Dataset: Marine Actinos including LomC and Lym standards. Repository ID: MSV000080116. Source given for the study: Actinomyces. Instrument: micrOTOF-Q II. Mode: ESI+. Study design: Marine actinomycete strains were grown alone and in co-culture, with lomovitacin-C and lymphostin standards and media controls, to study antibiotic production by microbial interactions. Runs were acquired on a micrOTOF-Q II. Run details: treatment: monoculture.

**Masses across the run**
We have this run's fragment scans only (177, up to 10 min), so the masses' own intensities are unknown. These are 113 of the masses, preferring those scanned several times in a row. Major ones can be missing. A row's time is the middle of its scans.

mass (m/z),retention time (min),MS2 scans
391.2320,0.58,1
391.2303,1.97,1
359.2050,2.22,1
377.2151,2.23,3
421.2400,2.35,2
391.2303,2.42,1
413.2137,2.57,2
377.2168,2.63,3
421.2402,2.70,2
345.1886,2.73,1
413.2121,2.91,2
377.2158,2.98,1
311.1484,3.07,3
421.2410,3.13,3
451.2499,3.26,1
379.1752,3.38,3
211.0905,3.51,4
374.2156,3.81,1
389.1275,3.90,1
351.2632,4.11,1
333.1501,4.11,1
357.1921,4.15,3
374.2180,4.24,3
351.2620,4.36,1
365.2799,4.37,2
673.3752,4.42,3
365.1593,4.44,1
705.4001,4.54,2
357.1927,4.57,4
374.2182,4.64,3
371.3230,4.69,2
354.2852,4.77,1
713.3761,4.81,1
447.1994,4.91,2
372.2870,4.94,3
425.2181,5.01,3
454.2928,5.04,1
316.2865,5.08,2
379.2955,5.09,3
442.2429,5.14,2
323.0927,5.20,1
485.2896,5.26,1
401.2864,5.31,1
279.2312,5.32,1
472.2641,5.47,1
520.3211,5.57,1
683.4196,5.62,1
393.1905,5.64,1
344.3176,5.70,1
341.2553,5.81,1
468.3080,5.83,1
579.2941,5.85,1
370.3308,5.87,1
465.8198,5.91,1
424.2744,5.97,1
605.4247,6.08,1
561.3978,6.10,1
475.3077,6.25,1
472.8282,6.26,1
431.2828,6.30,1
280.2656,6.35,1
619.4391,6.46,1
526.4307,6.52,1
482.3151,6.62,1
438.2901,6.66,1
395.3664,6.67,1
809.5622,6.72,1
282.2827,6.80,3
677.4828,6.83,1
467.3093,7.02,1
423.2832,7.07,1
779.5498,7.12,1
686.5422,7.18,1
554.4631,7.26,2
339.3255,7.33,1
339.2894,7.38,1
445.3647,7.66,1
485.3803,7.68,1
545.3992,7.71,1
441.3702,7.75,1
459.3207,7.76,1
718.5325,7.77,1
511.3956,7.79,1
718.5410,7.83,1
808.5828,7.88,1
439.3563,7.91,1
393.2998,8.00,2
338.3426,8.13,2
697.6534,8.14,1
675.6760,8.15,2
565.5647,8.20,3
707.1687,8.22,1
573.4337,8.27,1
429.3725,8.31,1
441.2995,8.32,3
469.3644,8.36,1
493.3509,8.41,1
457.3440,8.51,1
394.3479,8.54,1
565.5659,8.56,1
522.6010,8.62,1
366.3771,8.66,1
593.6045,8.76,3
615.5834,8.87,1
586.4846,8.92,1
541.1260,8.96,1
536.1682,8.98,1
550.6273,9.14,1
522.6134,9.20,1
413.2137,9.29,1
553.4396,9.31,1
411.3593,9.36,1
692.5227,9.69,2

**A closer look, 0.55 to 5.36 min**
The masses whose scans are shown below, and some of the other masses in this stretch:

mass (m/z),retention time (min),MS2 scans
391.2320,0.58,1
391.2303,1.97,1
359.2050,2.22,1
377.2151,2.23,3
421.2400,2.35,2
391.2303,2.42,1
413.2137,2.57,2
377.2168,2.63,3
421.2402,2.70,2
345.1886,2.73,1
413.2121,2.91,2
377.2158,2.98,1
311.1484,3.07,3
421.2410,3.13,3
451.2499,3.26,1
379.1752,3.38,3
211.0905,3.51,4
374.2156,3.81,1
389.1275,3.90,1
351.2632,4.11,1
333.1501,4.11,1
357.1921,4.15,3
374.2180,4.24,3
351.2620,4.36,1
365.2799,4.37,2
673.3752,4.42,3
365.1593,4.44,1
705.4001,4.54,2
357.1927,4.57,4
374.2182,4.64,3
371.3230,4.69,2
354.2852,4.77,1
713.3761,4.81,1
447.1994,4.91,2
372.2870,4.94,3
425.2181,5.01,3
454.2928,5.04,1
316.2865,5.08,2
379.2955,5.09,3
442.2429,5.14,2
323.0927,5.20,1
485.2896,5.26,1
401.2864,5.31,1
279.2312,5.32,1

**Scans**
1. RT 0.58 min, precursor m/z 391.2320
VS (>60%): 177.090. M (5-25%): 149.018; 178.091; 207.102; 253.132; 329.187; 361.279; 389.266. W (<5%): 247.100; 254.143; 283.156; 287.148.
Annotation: C15H31N6O6+; most likely C15H30N6O6 as [M+H]+. No structure assigned. Class: Organonitrogen compounds.

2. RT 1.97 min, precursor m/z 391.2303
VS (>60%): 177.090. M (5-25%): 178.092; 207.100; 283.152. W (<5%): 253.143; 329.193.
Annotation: C15H31N6O6+; most likely C15H30N6O6 as [M+H]+. No structure assigned.

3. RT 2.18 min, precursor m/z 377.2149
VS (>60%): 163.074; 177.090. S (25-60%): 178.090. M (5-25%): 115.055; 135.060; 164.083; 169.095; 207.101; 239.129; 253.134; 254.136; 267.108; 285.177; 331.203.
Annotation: [M+H]+ of C14H28N6O6, probably COCN(CO)c1nc(N(COC)COC)nc(N(COC)COC)n1.
Possible structures for C14H28N6O6 [M+H]+ (probability):
  COCN(CO)c1nc(N(COC)COC)nc(N(COC)COC)n1 82%
  COCN(COC)c1nc(N(COC)COC)nc(N(COC)OC)n1 3%
  other 15%
Peaks:
  115.055: C9H7+
  164.083: C8H10N3O+
  267.108: C11H15N4O4+
  285.177: C9H25N4O6+ loss of C5H4N2

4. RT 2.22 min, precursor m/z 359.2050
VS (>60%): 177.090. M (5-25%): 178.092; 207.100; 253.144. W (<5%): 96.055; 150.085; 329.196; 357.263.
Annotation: [M+H-H2O]+ of C14H28N6O6; a weak lead is COCN(CO)c1nc(N(COC)COC)nc(N(COC)COC)n1 or something close to it. A better scan would help confirm this.
Possible structures for C14H28N6O6 [M+H-H2O]+ (probability):
  COCN(CO)c1nc(N(COC)COC)nc(N(COC)COC)n1 27%
  other 73%
Peaks:
  253.144: C10H17N6O2+

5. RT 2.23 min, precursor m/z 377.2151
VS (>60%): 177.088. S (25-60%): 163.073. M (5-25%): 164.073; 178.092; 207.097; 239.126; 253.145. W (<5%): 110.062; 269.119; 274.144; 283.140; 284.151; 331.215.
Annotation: [M+H]+ of C14H28N6O6, probably COCN(CO)c1nc(N(COC)COC)nc(N(COC)COC)n1.
Possible structures for C14H28N6O6 [M+H]+ (probability):
  COCN(CO)c1nc(N(COC)COC)nc(N(COC)COC)n1 79%
  COCN(COC)c1nc(N(COC)COC)nc(N(COC)OC)n1 5%
  other 16%
Peaks:
  283.140: C12H19N4O4+

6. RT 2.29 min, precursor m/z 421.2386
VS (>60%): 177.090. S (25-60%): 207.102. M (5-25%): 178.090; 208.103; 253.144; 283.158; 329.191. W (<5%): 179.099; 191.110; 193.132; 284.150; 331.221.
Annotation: [M+H]+ of C16H32N6O7, probably COCOCN(COC)c1nc(N(COC)COC)nc(N(COC)COC)n1.
Possible structures for C16H32N6O7 [M+H]+ (probability):
  COCOCN(COC)c1nc(N(COC)COC)nc(N(COC)COC)n1 74%
  other 26%
Peaks:
  207.102: C12H15O3+
  283.158: C9H23N4O6+

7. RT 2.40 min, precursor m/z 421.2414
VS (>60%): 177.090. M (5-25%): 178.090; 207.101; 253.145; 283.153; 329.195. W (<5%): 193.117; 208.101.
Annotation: [M+H]+ of C16H32N6O7, probably COCOCN(COC)c1nc(N(COC)COC)nc(N(COC)COC)n1.
Possible structures for C16H32N6O7 [M+H]+ (probability):
  COCOCN(COC)c1nc(N(COC)COC)nc(N(COC)COC)n1 75%
  other 25%
Peaks:
  329.195: C13H25N6O4+ loss of C3H8O3

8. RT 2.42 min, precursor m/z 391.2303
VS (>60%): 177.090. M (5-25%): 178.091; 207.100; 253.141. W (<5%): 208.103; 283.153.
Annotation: C15H31N6O6+; most likely C15H30N6O6 as [M+H]+. No structure assigned.

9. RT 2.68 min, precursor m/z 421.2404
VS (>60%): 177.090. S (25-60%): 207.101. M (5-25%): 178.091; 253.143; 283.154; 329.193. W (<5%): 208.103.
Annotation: [M+H]+ of C16H32N6O7, probably COCOCN(COC)c1nc(N(COC)COC)nc(N(COC)COC)n1.
Possible structures for C16H32N6O7 [M+H]+ (probability):
  COCOCN(COC)c1nc(N(COC)COC)nc(N(COC)COC)n1 75%
  other 25%
Peaks:
  329.193: C13H25N6O4+ loss of C3H8O3

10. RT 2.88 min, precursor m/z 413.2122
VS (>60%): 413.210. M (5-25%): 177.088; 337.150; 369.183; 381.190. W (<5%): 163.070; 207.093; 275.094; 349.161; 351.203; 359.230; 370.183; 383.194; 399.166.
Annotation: Tentatively Hexa(methoxymethyl)melamine, COCN(COC)c1nc(N(COC)COC)nc(N(COC)COC)n1 (C15H30N6O6, [M+Na]+).
Peaks:
  275.094: C7H16N4NaO6+
  337.150: C13H22N4NaO5+ loss of C2H8N2O
  369.183: C13H26N6NaO5+ loss of C2H4O
  381.190: C14H26N6NaO5+ loss of CH4O
  413.210: C15H30N6NaO6+ precursor

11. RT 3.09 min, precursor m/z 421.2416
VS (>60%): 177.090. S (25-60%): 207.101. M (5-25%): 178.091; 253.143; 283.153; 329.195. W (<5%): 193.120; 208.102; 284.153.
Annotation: [M+H]+ of C16H32N6O7, probably COCOCN(COC)c1nc(N(COC)COC)nc(N(COC)COC)n1.
Possible structures for C16H32N6O7 [M+H]+ (probability):
  COCOCN(COC)c1nc(N(COC)COC)nc(N(COC)COC)n1 75%
  other 25%
Peaks:
  329.195: C13H25N6O4+ loss of C3H8O3

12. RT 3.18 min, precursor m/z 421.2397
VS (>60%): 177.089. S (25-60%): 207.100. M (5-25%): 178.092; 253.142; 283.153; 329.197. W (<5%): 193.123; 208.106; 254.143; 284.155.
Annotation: [M+H]+ of C16H32N6O7, probably COCOCN(COC)c1nc(N(COC)COC)nc(N(COC)COC)n1.
Possible structures for C16H32N6O7 [M+H]+ (probability):
  COCOCN(COC)c1nc(N(COC)COC)nc(N(COC)COC)n1 75%
  other 25%
Peaks:
  329.197: C13H25N6O4+ loss of C3H8O3

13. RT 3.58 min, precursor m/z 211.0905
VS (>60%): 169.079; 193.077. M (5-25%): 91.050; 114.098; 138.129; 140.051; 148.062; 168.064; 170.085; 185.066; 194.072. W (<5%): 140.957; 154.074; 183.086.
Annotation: The ion is C13H11N2O+. A better scan would help confirm this.

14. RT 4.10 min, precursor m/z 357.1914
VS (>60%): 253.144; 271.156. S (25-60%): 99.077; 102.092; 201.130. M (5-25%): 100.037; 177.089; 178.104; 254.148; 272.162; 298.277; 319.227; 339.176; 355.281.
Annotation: Tentative composition C14H30KN4O4+.
Possible structures for C14H30N4O4 [M+K]+ (probability):
  NCCCCCN(O)C(=O)CCC(=O)NCCCCCNO (in silico) 18%
  other 82%
Peaks:
  102.092: C5H12NO+
  177.089: C6H13N2O4+
  253.144: C10H22KN4O+
  271.156: C10H24KN4O2+ loss of C4H6O2
  339.176: C14H28KN4O3+ loss of H2O

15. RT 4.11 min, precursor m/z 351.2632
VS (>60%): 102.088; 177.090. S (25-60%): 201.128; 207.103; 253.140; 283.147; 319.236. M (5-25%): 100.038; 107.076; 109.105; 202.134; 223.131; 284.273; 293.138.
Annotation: Likely metal adduct ion.

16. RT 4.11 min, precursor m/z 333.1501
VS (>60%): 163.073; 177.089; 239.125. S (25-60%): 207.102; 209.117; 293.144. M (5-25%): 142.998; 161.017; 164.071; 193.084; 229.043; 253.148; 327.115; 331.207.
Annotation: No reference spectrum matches. Formula candidates: C14H25N2O5S+ 0.10.

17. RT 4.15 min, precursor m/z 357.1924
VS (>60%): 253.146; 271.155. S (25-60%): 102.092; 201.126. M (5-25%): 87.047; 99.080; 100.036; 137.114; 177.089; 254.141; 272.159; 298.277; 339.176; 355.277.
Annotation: Tentative composition C14H30KN4O4+.
Possible structures for C14H30N4O4 [M+K]+ (probability):
  NCCCCCN(O)C(=O)CCC(=O)NCCCCCNO (in silico) 18%
  other 82%
Peaks:
  99.080: C6H11O+
  102.092: C5H12NO+
  177.089: C6H13N2O4+
  201.126: C9H17N2O3+
  253.146: C10H22KN4O+
  271.155: C10H24KN4O2+ loss of C4H6O2
  339.176: C14H28KN4O3+ loss of H2O

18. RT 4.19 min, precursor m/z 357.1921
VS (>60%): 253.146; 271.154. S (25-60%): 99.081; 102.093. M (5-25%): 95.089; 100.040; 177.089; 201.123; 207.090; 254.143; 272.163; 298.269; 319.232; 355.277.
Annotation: Tentative composition C14H30KN4O4+.
Possible structures for C14H30N4O4 [M+K]+ (probability):
  NCCCCCN(O)C(=O)CCC(=O)NCCCCCNO (in silico) 18%
  other 82%
Peaks:
  99.081: C6H11O+
  100.040: C4H6NO2+
  102.093: C5H12NO+
  177.089: C6H13N2O4+
  201.123: C9H17N2O3+
  207.090: C9H16KN2O+
  271.154: C10H24KN4O2+ loss of C4H6O2

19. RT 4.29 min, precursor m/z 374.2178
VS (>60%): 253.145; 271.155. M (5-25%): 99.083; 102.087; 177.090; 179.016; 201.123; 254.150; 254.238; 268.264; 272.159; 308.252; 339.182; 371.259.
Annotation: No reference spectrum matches. Formula candidates: C16H33NNaO7+ 0.09. Losses from the precursor: H2O + NH3 to 339.182.

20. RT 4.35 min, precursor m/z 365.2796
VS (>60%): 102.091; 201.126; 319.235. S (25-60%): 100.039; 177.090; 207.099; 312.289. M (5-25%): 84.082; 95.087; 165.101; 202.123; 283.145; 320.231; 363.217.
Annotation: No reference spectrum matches. Formula candidates: C21H37N2O3+ 0.12. Losses from the precursor: C2H6O to 319.235. By mass alone: 95.087 C7H11+, 84.082 C5H10N+. Commonly read as 84.082 (lysine or pipecolate immonium), though other structures fit.

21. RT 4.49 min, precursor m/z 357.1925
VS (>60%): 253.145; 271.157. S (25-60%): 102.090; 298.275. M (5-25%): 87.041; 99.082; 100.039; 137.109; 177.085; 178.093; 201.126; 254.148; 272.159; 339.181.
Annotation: Tentative composition C14H30KN4O4+.
Possible structures for C14H30N4O4 [M+K]+ (probability):
  NCCCCCN(O)C(=O)CCC(=O)NCCCCCNO (in silico) 18%
  other 82%
Peaks:
  99.082: C6H11O+
  100.039: C4H6NO2+
  137.109: C8H13N2+
  253.145: C10H22KN4O+
  339.181: C14H28KN4O3+ loss of H2O

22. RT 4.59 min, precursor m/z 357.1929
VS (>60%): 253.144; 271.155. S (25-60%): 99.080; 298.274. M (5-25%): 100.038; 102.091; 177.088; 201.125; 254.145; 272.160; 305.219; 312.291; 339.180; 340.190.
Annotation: Tentative composition C14H30KN4O4+.
Possible structures for C14H30N4O4 [M+K]+ (probability):
  NCCCCCN(O)C(=O)CCC(=O)NCCCCCNO (in silico) 18%
  other 82%
Peaks:
  99.080: C6H11O+
  102.091: C5H12NO+
  177.088: C6H13N2O4+
  201.125: C9H17N2O3+
  253.144: C10H22KN4O+
  271.155: C10H24KN4O2+ loss of C4H6O2
  305.219: C13H29N4O4+ loss of CHK
  339.180: C14H28KN4O3+ loss of H2O

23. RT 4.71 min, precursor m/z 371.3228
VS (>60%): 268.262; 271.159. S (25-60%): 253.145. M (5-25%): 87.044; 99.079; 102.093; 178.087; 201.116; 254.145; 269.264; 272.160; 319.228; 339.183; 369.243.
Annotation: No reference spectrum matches. No formula scored well. By mass alone: 102.093 C5H12NO+, 87.044 C4H7O2+.

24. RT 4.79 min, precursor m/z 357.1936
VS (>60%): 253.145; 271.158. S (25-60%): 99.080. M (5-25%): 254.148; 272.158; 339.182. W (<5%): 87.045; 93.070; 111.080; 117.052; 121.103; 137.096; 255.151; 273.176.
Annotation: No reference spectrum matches. Formula candidates: C19H25N4O3+ 0.49.

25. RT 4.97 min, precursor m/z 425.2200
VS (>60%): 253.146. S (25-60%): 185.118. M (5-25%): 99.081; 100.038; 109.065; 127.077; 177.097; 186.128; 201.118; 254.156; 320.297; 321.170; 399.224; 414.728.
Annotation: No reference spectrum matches. Formula candidates: C23H29N4O4+ 0.11.

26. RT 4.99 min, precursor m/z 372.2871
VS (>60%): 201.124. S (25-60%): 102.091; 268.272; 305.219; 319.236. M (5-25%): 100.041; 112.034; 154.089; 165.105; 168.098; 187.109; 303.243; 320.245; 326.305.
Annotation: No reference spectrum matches. Formula candidates: C19H38N3O4+ 0.16. By mass alone: 100.041 C4H6NO2+.

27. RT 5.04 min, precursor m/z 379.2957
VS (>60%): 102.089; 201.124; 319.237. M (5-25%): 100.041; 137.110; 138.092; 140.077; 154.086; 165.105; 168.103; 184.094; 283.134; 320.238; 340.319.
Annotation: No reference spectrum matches. No formula scored well. By mass alone: 100.041 C4H6NO2+.

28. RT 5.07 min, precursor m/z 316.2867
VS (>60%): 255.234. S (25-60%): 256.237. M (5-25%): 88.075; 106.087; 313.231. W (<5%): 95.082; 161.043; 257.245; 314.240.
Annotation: [M+H]+ of C18H37NO3; probably N,N-bis(2-hydroxyethyl)tetradecanamide, CCCCCCCCCCCCCC(=O)N(CCO)CCO or a near isomer.
Peaks:
  88.075: C4H10NO+
  106.087: C4H12NO2+
  255.234: C16H31O2+ loss of C2H7NO

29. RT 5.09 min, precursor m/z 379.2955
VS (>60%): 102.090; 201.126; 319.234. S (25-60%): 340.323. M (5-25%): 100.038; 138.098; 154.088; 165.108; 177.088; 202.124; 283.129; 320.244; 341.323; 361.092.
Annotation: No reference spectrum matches. No formula scored well. By mass alone: 154.088 C8H12NO2+.

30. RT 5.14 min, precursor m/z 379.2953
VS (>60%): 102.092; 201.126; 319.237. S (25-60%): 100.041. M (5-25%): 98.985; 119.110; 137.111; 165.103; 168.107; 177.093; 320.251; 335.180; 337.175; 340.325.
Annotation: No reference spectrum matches. Formula candidates: C22H39N2O3+ 0.12. By mass alone: 100.041 C4H6NO2+.

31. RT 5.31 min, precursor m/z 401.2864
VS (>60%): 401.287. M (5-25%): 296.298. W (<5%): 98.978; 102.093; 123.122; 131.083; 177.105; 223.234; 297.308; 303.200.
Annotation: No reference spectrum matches. Formula candidates: C21H41N2O3S+ 0.09.

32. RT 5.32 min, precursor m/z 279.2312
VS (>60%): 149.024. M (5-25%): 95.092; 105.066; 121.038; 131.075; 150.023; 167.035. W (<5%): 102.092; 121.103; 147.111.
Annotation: Tentative composition C18H31O2+. A better scan would help confirm this. Some main peaks are unassigned, so the spectrum may be mixed.

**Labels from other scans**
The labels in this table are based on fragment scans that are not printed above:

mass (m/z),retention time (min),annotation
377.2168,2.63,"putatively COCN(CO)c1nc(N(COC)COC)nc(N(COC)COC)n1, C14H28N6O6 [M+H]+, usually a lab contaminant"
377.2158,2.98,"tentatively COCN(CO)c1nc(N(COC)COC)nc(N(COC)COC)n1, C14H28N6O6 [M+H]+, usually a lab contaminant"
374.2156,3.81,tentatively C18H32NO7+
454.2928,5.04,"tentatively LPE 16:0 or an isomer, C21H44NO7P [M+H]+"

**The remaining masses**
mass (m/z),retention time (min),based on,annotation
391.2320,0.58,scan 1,probably C15H30N6O6 [M+H]+
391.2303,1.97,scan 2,probably C15H30N6O6 [M+H]+
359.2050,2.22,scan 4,"tentatively COCN(CO)c1nc(N(COC)COC)nc(N(COC)COC)n1 or an isomer, C14H28N6O6 [M+H-H2O]+, usually a lab contaminant"
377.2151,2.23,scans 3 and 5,"likely COCN(CO)c1nc(N(COC)COC)nc(N(COC)COC)n1, C14H28N6O6 [M+H]+, usually a lab contaminant"
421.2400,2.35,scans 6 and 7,"likely COCOCN(COC)c1nc(N(COC)COC)nc(N(COC)COC)n1, C16H32N6O7 [M+H]+, usually a lab contaminant"
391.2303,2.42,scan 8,probably C15H30N6O6 [M+H]+
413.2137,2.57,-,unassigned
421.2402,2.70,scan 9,"likely COCOCN(COC)c1nc(N(COC)COC)nc(N(COC)COC)n1, C16H32N6O7 [M+H]+, usually a lab contaminant"
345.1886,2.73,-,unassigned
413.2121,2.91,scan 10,"tentatively Hexa(methoxymethyl)melamine, C15H30N6O6 [M+Na]+, usually a lab contaminant"
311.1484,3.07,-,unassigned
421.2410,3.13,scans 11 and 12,"likely COCOCN(COC)c1nc(N(COC)COC)nc(N(COC)COC)n1, C16H32N6O7 [M+H]+, usually a lab contaminant"
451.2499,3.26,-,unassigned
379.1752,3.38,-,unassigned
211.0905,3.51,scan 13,probably C13H11N2O+
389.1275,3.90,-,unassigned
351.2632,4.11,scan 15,probably a metal adduct ion
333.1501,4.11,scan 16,unassigned
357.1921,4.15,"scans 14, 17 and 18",tentatively C14H30KN4O4+
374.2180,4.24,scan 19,unassigned
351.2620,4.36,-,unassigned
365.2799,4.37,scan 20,unassigned
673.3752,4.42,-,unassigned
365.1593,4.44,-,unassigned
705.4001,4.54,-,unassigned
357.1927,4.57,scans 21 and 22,tentatively C14H30KN4O4+
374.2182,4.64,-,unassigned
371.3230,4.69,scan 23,unassigned
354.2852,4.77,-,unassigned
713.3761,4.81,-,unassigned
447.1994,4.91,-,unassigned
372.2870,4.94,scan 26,unassigned
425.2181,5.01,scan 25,unassigned
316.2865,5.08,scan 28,"likely N,N-bis(2-hydroxyethyl)tetradecanamide or an isomer, C18H37NO3 [M+H]+, usually a lab contaminant"
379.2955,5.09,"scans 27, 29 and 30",unassigned
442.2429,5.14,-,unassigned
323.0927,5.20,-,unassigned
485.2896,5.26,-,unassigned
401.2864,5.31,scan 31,unassigned
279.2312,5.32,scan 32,tentatively C18H31O2+ (the spectrum may be mixed)